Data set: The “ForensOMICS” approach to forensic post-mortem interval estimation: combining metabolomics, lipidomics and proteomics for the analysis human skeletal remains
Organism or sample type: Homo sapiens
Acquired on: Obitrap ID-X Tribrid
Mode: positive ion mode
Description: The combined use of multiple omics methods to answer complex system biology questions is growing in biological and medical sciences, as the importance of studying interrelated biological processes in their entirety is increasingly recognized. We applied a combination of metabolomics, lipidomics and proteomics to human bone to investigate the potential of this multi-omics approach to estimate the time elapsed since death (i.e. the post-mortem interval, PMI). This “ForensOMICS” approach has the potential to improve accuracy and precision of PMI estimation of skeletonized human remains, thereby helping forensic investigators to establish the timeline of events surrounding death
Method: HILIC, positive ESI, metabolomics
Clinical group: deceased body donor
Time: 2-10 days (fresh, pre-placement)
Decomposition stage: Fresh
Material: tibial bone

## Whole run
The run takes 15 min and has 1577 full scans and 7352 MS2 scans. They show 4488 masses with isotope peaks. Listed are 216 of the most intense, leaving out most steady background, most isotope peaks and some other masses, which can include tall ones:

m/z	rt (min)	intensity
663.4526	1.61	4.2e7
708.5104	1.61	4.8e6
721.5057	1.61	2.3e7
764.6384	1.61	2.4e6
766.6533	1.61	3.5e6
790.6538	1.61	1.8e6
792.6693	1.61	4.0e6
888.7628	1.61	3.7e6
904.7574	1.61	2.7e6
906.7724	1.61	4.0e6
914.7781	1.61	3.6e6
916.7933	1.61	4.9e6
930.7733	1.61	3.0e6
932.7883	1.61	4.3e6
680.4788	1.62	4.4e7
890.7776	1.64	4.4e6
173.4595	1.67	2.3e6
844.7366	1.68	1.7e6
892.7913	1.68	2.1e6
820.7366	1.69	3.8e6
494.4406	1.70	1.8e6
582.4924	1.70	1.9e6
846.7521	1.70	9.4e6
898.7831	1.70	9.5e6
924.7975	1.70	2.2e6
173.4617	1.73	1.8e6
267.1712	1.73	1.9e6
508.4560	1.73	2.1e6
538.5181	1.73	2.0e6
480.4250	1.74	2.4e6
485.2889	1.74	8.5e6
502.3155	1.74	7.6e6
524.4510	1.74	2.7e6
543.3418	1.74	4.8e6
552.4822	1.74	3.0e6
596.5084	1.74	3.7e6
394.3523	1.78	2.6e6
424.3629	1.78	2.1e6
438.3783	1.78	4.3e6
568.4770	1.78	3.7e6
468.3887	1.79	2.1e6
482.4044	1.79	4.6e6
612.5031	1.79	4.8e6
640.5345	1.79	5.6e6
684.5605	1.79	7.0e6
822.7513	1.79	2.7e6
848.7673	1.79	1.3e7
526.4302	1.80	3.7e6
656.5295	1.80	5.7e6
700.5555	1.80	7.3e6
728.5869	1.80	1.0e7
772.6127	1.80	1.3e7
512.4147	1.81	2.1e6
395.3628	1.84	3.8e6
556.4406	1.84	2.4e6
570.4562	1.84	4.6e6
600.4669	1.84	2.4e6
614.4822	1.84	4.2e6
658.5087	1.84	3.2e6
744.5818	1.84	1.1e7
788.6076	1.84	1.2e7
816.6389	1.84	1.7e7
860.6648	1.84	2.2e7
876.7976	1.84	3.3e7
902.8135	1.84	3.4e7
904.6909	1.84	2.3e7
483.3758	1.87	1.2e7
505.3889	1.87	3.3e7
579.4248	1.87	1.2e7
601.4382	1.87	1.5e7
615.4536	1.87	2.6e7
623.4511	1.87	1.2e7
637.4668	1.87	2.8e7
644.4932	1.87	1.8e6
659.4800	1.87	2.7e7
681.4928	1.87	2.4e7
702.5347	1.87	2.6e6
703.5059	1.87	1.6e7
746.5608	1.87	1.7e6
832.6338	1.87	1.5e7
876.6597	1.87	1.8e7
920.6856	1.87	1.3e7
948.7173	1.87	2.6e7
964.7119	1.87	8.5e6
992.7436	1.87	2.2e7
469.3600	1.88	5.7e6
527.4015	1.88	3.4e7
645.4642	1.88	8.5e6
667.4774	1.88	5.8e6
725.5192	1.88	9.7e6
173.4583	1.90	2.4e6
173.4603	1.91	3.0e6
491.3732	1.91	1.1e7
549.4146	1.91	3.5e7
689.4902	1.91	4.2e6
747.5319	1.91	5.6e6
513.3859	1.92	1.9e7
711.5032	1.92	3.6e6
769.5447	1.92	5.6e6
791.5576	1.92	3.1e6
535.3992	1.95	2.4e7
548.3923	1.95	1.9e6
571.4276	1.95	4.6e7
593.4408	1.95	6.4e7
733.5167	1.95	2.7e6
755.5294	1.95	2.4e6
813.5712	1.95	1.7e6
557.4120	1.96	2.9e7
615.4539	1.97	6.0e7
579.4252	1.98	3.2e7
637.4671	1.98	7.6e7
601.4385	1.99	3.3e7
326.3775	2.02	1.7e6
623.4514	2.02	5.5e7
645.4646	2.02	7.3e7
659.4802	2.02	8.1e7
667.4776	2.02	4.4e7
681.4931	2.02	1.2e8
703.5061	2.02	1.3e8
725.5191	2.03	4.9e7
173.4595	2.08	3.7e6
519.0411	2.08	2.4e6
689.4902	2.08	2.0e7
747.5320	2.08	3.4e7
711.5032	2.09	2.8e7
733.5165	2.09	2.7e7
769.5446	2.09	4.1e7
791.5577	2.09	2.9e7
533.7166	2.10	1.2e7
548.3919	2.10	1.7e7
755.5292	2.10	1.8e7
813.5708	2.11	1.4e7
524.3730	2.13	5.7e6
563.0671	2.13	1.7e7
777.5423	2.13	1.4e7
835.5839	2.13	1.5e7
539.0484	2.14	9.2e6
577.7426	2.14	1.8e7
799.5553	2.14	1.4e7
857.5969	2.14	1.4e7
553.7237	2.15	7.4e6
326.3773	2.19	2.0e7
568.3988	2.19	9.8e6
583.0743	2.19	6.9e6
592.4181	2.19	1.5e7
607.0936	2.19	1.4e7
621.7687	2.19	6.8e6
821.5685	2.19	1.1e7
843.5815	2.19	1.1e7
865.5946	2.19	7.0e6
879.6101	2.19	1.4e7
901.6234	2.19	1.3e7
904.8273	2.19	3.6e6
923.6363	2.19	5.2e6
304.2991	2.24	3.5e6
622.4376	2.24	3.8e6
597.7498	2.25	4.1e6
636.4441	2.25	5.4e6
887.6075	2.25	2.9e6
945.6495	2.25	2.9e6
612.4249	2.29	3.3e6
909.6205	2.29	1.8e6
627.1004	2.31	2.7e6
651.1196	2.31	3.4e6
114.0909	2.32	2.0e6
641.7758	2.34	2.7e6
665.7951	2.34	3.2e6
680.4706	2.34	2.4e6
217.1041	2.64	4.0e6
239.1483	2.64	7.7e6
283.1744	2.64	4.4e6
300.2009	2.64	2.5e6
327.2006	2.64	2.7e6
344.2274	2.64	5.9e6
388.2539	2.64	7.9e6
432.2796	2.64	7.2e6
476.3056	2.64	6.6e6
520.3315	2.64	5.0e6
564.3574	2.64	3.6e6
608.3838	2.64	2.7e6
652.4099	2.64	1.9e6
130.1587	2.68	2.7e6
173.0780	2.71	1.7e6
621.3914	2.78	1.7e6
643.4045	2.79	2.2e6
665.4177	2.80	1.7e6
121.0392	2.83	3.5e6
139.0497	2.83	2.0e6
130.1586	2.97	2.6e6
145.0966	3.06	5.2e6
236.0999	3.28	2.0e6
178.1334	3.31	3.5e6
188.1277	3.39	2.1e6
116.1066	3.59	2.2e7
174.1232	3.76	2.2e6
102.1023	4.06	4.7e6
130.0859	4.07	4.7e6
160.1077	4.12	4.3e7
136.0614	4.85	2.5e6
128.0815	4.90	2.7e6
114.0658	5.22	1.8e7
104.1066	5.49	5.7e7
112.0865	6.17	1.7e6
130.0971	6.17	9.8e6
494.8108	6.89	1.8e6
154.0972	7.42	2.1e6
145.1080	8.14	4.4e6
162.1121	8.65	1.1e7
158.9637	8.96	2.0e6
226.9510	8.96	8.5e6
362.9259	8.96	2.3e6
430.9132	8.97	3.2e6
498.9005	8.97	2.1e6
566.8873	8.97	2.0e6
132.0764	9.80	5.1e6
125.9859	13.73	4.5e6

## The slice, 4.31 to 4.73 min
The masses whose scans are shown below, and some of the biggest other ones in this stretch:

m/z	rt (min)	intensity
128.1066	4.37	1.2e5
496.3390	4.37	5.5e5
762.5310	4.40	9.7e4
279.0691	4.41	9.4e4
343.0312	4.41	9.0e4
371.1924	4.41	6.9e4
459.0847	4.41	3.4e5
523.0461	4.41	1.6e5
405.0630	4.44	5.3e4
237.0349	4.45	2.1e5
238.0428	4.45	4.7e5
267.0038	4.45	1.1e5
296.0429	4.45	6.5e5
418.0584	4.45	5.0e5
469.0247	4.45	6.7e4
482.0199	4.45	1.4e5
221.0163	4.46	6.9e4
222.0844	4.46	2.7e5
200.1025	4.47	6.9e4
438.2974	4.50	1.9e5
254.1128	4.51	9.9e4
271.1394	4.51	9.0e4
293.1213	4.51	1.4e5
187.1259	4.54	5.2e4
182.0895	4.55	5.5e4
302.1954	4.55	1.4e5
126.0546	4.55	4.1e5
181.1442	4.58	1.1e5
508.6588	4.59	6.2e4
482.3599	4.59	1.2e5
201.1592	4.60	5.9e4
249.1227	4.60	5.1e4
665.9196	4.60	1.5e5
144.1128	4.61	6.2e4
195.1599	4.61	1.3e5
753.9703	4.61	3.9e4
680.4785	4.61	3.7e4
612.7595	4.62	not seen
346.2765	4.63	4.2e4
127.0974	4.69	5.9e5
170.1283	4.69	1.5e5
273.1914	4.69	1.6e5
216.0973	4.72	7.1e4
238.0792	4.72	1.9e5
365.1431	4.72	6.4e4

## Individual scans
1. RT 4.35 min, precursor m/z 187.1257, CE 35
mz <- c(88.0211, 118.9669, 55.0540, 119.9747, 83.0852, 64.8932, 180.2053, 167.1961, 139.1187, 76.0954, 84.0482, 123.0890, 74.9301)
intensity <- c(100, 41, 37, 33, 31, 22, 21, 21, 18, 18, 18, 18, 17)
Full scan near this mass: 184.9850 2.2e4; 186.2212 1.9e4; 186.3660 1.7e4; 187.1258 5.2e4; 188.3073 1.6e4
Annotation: Ion formula C9H19N2S+; adduct and structure open. A better scan would help confirm this. Much of the strong signal is not assigned to this ion.

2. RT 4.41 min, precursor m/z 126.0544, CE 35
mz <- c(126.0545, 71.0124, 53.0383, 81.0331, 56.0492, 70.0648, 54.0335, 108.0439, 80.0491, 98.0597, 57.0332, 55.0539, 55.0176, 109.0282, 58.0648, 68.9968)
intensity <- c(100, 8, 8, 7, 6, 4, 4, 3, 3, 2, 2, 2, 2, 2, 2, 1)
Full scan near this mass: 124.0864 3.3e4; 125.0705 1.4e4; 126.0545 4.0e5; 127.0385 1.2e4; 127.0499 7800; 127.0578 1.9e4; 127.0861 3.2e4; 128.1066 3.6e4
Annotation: C6H8NO2+; most likely C6H7NO2 as [M+H]+. No structure assigned.
Fragment ions: 53.0383: C4H5+ loss of C2H3NO2 | 54.0335: C3H4N+ loss of C3H4O2 | 55.0176: C3H3O+ loss of C3H5NO | 55.0539: C4H7+ loss of C2HNO2 | 56.0492: C3H6N+ loss of C3H2O2 | 57.0332: C3H5O+ loss of C3H3NO | 68.9968: C3HO2+ loss of C3H7N | 70.0648: C4H8N+ loss of C2O2 | 71.0124: C3H3O2+ loss of C3H5N | 80.0491: C5H6N+ loss of CH2O2 | 81.0331: C5H5O+ loss of CH3NO | 98.0597: C5H8NO+ loss of CO | 108.0439: C6H6NO+ loss of H2O | 109.0282: C6H5O2+ loss of NH3 | 126.0545: C6H8NO2+ precursor
Candidates for C6H7NO2 [M+H]+, with the chance of each: 2-methyl-4H-1,4-oxazepin-5-one, CC1=CNC(=O)C=CO1 0.06 | Cc1occc(=O)c1N (in silico) 0.04 | Cc1c(N)occc1=O (in silico) 0.03 | something else 0.87

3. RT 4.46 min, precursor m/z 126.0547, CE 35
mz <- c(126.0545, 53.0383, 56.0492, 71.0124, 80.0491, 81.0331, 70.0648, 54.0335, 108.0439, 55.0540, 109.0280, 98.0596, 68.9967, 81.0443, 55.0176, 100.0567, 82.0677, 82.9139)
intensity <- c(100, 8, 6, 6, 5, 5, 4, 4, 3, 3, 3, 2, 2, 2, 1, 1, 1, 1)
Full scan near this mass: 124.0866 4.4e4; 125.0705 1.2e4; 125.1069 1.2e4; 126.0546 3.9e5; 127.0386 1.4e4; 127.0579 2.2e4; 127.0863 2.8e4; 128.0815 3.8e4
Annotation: Ion formula C6H8NO2+; adduct and structure open.
Fragment ions: 53.0383: C4H5+ loss of C2H3NO2 | 54.0335: C3H4N+ loss of C3H4O2 | 55.0176: C3H3O+ loss of C3H5NO | 55.0540: C4H7+ loss of C2HNO2 | 56.0492: C3H6N+ loss of C3H2O2 | 68.9967: C3HO2+ loss of C3H7N | 70.0648: C4H8N+ loss of C2O2 | 71.0124: C3H3O2+ loss of C3H5N | 80.0491: C5H6N+ loss of CH2O2 | 81.0331: C5H5O+ loss of CH3NO | 98.0596: C5H8NO+ loss of CO | 108.0439: C6H6NO+ loss of H2O | 109.0280: C6H5O2+ loss of NH3 | 126.0545: C6H8NO2+ precursor

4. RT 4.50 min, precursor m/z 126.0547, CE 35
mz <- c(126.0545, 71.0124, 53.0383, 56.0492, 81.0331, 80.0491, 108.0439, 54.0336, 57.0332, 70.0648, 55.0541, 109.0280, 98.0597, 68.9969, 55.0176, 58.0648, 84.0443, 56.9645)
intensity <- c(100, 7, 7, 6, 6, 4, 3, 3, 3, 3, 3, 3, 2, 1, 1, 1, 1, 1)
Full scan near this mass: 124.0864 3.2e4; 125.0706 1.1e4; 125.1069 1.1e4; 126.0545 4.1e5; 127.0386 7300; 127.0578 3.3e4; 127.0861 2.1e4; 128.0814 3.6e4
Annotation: Ion formula C6H8NO2+; adduct and structure open. May be an in-source fragment.
Fragment ions: 53.0383: C4H5+ loss of C2H3NO2 | 54.0336: C3H4N+ loss of C3H4O2 | 55.0176: C3H3O+ loss of C3H5NO | 55.0541: C4H7+ loss of C2HNO2 | 56.0492: C3H6N+ loss of C3H2O2 | 57.0332: C3H5O+ loss of C3H3NO | 68.9969: C3HO2+ loss of C3H7N | 70.0648: C4H8N+ loss of C2O2 | 71.0124: C3H3O2+ loss of C3H5N | 80.0491: C5H6N+ loss of CH2O2 | 81.0331: C5H5O+ loss of CH3NO | 84.0443: C4H6NO+ loss of C2H2O | 98.0597: C5H8NO+ loss of CO | 108.0439: C6H6NO+ loss of H2O | 109.0280: C6H5O2+ loss of NH3 | 126.0545: C6H8NO2+ precursor

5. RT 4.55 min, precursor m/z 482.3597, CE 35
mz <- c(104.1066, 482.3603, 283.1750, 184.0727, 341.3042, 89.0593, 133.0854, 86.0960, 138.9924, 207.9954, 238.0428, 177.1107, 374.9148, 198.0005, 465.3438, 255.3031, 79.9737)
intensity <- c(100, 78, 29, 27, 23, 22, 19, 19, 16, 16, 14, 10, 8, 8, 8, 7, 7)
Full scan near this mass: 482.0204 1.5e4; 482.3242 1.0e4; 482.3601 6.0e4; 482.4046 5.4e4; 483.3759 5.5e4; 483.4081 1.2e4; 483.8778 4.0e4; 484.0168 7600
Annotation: C24H53NO6P+; most likely C24H52NO6P as [M+H]+. No structure assigned. The spectrum may be mixed.
Fragment ions: 86.0960: C5H12N+ | 104.1066: C5H14NO+ | 184.0727: C5H15NO4P+ | 255.3031: C18H39+ | 341.3042: C21H41O3+ | 482.3603: C24H53NO6P+ precursor

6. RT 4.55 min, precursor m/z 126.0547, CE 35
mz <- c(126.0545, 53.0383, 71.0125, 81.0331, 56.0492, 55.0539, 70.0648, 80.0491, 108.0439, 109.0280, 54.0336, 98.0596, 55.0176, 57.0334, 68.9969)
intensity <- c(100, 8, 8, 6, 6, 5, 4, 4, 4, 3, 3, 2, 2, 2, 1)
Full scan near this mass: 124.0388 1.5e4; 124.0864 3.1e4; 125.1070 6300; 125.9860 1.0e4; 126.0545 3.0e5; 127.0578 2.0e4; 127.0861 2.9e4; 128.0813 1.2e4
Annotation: Ion formula C6H8NO2+; adduct and structure open. May be an in-source fragment.
Fragment ions: 53.0383: C4H5+ loss of C2H3NO2 | 54.0336: C3H4N+ loss of C3H4O2 | 55.0176: C3H3O+ loss of C3H5NO | 55.0539: C4H7+ loss of C2HNO2 | 56.0492: C3H6N+ loss of C3H2O2 | 57.0334: C3H5O+ loss of C3H3NO | 68.9969: C3HO2+ loss of C3H7N | 70.0648: C4H8N+ loss of C2O2 | 71.0125: C3H3O2+ loss of C3H5N | 80.0491: C5H6N+ loss of CH2O2 | 81.0331: C5H5O+ loss of CH3NO | 98.0596: C5H8NO+ loss of CO | 108.0439: C6H6NO+ loss of H2O | 109.0280: C6H5O2+ loss of NH3 | 126.0545: C6H8NO2+ precursor

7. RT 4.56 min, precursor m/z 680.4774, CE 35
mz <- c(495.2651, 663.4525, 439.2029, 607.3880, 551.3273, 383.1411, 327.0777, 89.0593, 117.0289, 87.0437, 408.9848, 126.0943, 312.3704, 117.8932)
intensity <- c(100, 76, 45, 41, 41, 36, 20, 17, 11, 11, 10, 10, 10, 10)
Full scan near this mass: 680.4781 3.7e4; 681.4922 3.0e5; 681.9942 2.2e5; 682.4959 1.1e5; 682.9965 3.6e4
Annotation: C42H67NO4P+; most likely C42H63O4P as [M+NH4]+. No structure assigned.
Fragment ions: 439.2029: C26H32O4P+ | 495.2651: C30H40O4P+ | 551.3273: C34H48O4P+ | 607.3880: C38H56O4P+ loss of C4H11N | 663.4525: C42H64O4P+ loss of NH3

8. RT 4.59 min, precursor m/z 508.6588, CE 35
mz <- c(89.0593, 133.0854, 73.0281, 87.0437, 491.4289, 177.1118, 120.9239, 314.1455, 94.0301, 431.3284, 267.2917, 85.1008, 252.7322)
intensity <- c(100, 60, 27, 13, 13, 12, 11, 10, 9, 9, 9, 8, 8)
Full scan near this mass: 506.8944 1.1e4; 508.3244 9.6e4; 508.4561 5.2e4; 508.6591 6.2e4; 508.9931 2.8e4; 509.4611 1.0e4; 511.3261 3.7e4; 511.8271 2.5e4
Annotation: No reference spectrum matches. No confident formula. The spectrum may be mixed.

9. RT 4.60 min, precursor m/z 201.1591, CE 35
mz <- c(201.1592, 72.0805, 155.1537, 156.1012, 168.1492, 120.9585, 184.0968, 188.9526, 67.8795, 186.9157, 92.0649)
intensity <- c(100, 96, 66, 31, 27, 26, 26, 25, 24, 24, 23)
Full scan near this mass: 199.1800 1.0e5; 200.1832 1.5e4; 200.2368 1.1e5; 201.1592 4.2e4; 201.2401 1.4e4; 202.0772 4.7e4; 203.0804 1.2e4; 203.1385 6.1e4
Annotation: Ion formula C10H21N2O2+; adduct and structure open. A better scan would help confirm this.
Fragment ions: 72.0805: C4H10N+ | 155.1537: C9H19N2+ loss of CH2O2 | 156.1012: C8H14NO2+ loss of C2H7N | 201.1592: C10H21N2O2+ precursor

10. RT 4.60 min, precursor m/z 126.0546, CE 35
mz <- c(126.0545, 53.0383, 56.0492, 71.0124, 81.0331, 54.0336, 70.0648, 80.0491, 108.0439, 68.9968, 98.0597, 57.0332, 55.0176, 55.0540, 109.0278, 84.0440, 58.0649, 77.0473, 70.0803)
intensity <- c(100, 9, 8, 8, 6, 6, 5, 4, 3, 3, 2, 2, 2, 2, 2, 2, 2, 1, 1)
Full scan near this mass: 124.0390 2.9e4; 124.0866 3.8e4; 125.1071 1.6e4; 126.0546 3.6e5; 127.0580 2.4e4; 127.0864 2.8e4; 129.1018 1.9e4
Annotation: Ion formula C6H8NO2+; adduct and structure open. May be an in-source fragment.
Fragment ions: 53.0383: C4H5+ loss of C2H3NO2 | 54.0336: C3H4N+ loss of C3H4O2 | 55.0176: C3H3O+ loss of C3H5NO | 55.0540: C4H7+ loss of C2HNO2 | 56.0492: C3H6N+ loss of C3H2O2 | 57.0332: C3H5O+ loss of C3H3NO | 68.9968: C3HO2+ loss of C3H7N | 70.0648: C4H8N+ loss of C2O2 | 71.0124: C3H3O2+ loss of C3H5N | 80.0491: C5H6N+ loss of CH2O2 | 81.0331: C5H5O+ loss of CH3NO | 84.0440: C4H6NO+ loss of C2H2O | 98.0597: C5H8NO+ loss of CO | 108.0439: C6H6NO+ loss of H2O | 109.0278: C6H5O2+ loss of NH3 | 126.0545: C6H8NO2+ precursor

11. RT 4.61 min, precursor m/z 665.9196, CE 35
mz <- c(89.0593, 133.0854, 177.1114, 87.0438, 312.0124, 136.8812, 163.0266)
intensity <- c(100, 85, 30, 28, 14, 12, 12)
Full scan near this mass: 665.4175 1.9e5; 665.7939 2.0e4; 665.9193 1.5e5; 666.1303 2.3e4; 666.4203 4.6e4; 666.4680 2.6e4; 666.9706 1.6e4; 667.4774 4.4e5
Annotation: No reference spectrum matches. No confident formula. The spectrum may be mixed.

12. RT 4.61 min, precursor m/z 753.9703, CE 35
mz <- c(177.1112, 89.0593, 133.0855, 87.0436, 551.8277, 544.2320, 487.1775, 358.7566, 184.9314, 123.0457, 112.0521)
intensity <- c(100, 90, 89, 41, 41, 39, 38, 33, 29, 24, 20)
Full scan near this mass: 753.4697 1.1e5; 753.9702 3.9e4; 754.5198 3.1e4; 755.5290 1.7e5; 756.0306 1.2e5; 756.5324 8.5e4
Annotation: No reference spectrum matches. No confident formula. The spectrum may be mixed.

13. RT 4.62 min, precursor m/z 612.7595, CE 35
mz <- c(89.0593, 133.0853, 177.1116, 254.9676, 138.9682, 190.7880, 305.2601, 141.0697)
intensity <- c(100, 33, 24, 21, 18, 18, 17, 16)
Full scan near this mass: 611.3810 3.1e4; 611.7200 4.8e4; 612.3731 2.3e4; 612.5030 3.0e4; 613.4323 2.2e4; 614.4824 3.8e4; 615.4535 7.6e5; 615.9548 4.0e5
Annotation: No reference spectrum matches. No confident formula.

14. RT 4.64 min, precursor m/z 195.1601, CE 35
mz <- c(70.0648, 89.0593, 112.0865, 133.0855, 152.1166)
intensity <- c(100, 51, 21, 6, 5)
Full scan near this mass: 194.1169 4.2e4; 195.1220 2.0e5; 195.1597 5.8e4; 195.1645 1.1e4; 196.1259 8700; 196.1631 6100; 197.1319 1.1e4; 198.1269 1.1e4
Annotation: Ion formula probably C10H19N4+. The spectrum may be mixed.
Fragment ions: 70.0648: C4H8N+ | 112.0865: C5H10N3+ loss of C5H9N

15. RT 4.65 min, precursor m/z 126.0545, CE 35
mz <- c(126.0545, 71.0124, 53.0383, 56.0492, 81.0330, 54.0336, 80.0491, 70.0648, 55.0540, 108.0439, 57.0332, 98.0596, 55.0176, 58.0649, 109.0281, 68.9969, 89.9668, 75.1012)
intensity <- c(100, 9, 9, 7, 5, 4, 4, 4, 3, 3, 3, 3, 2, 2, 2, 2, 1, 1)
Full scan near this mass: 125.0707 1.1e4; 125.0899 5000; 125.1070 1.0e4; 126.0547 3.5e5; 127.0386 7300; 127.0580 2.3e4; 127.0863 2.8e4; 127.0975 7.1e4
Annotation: C6H8NO2+; most likely C6H7NO2 as [M+H]+. No structure assigned.
Fragment ions: 53.0383: C4H5+ loss of C2H3NO2 | 54.0336: C3H4N+ loss of C3H4O2 | 55.0176: C3H3O+ loss of C3H5NO | 55.0540: C4H7+ loss of C2HNO2 | 56.0492: C3H6N+ loss of C3H2O2 | 57.0332: C3H5O+ loss of C3H3NO | 68.9969: C3HO2+ loss of C3H7N | 70.0648: C4H8N+ loss of C2O2 | 71.0124: C3H3O2+ loss of C3H5N | 80.0491: C5H6N+ loss of CH2O2 | 81.0330: C5H5O+ loss of CH3NO | 98.0596: C5H8NO+ loss of CO | 108.0439: C6H6NO+ loss of H2O | 109.0281: C6H5O2+ loss of NH3 | 126.0545: C6H8NO2+ precursor
Candidates for C6H7NO2 [M+H]+, with the chance of each: 2-methyl-4H-1,4-oxazepin-5-one, CC1=CNC(=O)C=CO1 0.06 | Cc1occc(=O)c1N (in silico) 0.04 | Cc1c(N)occc1=O (in silico) 0.03 | something else 0.87

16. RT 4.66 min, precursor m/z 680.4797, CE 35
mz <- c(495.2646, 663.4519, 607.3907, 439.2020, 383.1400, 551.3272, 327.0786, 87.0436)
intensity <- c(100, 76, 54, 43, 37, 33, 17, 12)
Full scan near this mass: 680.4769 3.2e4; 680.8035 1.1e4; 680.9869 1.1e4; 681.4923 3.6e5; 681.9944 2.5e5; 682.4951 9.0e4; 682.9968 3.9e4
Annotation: Tris(2,4-di-tert-butylphenyl)phosphate, CC(C)(C)c1ccc(OP(=O)(Oc2ccc(C(C)(C)C)cc2C(C)(C)C)Oc2ccc(C(C)(C)C)cc2C(C)(C)C)c(C(C)(C)C)c1 or a close isomer (C42H63O4P, [M+NH4]+).
Fragment ions: 383.1400: C22H24O4P+ | 439.2020: C26H32O4P+ | 495.2646: C30H40O4P+ | 551.3272: C34H48O4P+ | 607.3907: C38H56O4P+ loss of C4H11N | 663.4519: C42H64O4P+ loss of NH3
Candidates for C42H63O4P [M+NH4]+, with the chance of each: Tris(2,4-di-tert-butylphenyl)phosphate, CC(C)(C)c1ccc(OP(=O)(Oc2ccc(C(C)(C)C)cc2C(C)(C)C)Oc2ccc(C(C)(C)C)cc2C(C)(C)C)c(C(C)(C)C)c1 0.42 | something else 0.58

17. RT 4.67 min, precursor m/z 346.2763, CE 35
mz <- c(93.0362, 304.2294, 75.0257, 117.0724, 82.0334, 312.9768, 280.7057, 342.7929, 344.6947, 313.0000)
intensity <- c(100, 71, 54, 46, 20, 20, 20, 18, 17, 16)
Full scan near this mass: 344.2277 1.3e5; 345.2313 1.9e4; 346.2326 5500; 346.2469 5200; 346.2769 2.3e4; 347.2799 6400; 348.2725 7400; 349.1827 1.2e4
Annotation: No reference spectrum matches. Formula candidates: C19H40NO2S+ 0.12. Losses from the precursor: C3H6 to 304.2294.

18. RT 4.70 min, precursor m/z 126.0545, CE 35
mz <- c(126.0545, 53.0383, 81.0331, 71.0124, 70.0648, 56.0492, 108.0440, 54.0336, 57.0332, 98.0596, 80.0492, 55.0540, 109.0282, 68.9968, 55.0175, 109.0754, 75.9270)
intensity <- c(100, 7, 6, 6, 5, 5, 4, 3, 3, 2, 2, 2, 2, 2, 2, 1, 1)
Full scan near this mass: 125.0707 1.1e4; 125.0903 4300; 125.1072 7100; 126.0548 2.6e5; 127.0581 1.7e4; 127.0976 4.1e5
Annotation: C6H8NO2+; most likely C6H7NO2 as [M+H]+. No structure assigned.
Fragment ions: 53.0383: C4H5+ loss of C2H3NO2 | 54.0336: C3H4N+ loss of C3H4O2 | 55.0175: C3H3O+ loss of C3H5NO | 55.0540: C4H7+ loss of C2HNO2 | 56.0492: C3H6N+ loss of C3H2O2 | 57.0332: C3H5O+ loss of C3H3NO | 68.9968: C3HO2+ loss of C3H7N | 70.0648: C4H8N+ loss of C2O2 | 71.0124: C3H3O2+ loss of C3H5N | 80.0492: C5H6N+ loss of CH2O2 | 81.0331: C5H5O+ loss of CH3NO | 98.0596: C5H8NO+ loss of CO | 108.0440: C6H6NO+ loss of H2O | 109.0282: C6H5O2+ loss of NH3 | 126.0545: C6H8NO2+ precursor
Candidates for C6H7NO2 [M+H]+, with the chance of each: 2-methyl-4H-1,4-oxazepin-5-one, CC1=CNC(=O)C=CO1 0.06 | Cc1occc(=O)c1N (in silico) 0.04 | Cc1c(N)occc1=O (in silico) 0.03 | something else 0.87

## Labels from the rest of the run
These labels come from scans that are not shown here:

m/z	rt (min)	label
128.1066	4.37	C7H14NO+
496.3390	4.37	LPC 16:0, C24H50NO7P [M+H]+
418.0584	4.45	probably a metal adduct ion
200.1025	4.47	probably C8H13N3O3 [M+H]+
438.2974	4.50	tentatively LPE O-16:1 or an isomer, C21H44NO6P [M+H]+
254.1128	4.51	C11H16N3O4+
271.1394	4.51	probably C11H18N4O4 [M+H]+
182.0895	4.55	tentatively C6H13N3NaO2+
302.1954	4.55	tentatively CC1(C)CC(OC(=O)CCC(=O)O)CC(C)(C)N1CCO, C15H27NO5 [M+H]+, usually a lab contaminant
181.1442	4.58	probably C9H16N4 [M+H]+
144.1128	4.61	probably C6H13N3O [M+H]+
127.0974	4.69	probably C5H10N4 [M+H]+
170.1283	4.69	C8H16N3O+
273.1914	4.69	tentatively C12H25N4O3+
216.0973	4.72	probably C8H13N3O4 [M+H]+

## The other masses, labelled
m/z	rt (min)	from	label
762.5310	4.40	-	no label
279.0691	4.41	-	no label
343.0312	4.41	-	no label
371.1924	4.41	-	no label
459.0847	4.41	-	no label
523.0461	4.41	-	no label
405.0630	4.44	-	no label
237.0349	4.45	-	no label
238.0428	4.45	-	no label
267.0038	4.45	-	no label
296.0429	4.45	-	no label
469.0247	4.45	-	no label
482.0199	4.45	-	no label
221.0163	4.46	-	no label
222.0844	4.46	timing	probably [M+Na]+ of the molecule that gives 200.1025 (C8H13N3O3)
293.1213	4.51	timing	probably [M+Na]+ of the molecule that gives 271.1394 (C11H18N4O4)
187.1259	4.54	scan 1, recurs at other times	probably C9H19N2S+ (the spectrum may be mixed) (perhaps background, or a peak's tail)
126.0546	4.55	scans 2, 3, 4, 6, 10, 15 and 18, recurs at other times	probably C6H7NO2 [M+H]+ (perhaps background, or a peak's tail)
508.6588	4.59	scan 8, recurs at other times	no label (perhaps background, or a peak's tail)
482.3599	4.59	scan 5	probably C24H52NO6P [M+H]+ (the spectrum may be mixed)
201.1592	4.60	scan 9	probably C10H21N2O2+
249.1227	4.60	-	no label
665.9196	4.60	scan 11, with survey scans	probably an isotope peak of 665.4180
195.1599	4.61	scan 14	tentatively C10H19N4+ (the spectrum may be mixed)
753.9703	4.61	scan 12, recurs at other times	no label (perhaps background, or a peak's tail)
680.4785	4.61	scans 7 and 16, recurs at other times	Tris(2,4-di-tert-butylphenyl)phosphate or an isomer, C42H63O4P [M+NH4]+, usually a lab contaminant (perhaps background, or a peak's tail)
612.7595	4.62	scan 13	no label
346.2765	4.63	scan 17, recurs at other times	no label (perhaps background, or a peak's tail)
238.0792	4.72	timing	probably [M+Na]+ of the molecule that gives 216.0973 (C8H13N3O4)
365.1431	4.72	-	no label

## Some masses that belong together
- At 4.47 min, 2 masses probably come from one molecule, C8H13N3O3: 200.1025 [M+H]+ and 222.0844 [M+Na]+.
- At 4.51 min, 2 masses probably come from one molecule, C11H18N4O4: 271.1394 [M+H]+ and 293.1213 [M+Na]+.
- At 4.72 min, 2 masses probably come from one molecule, C8H13N3O4: 216.0973 [M+H]+ and 238.0792 [M+Na]+.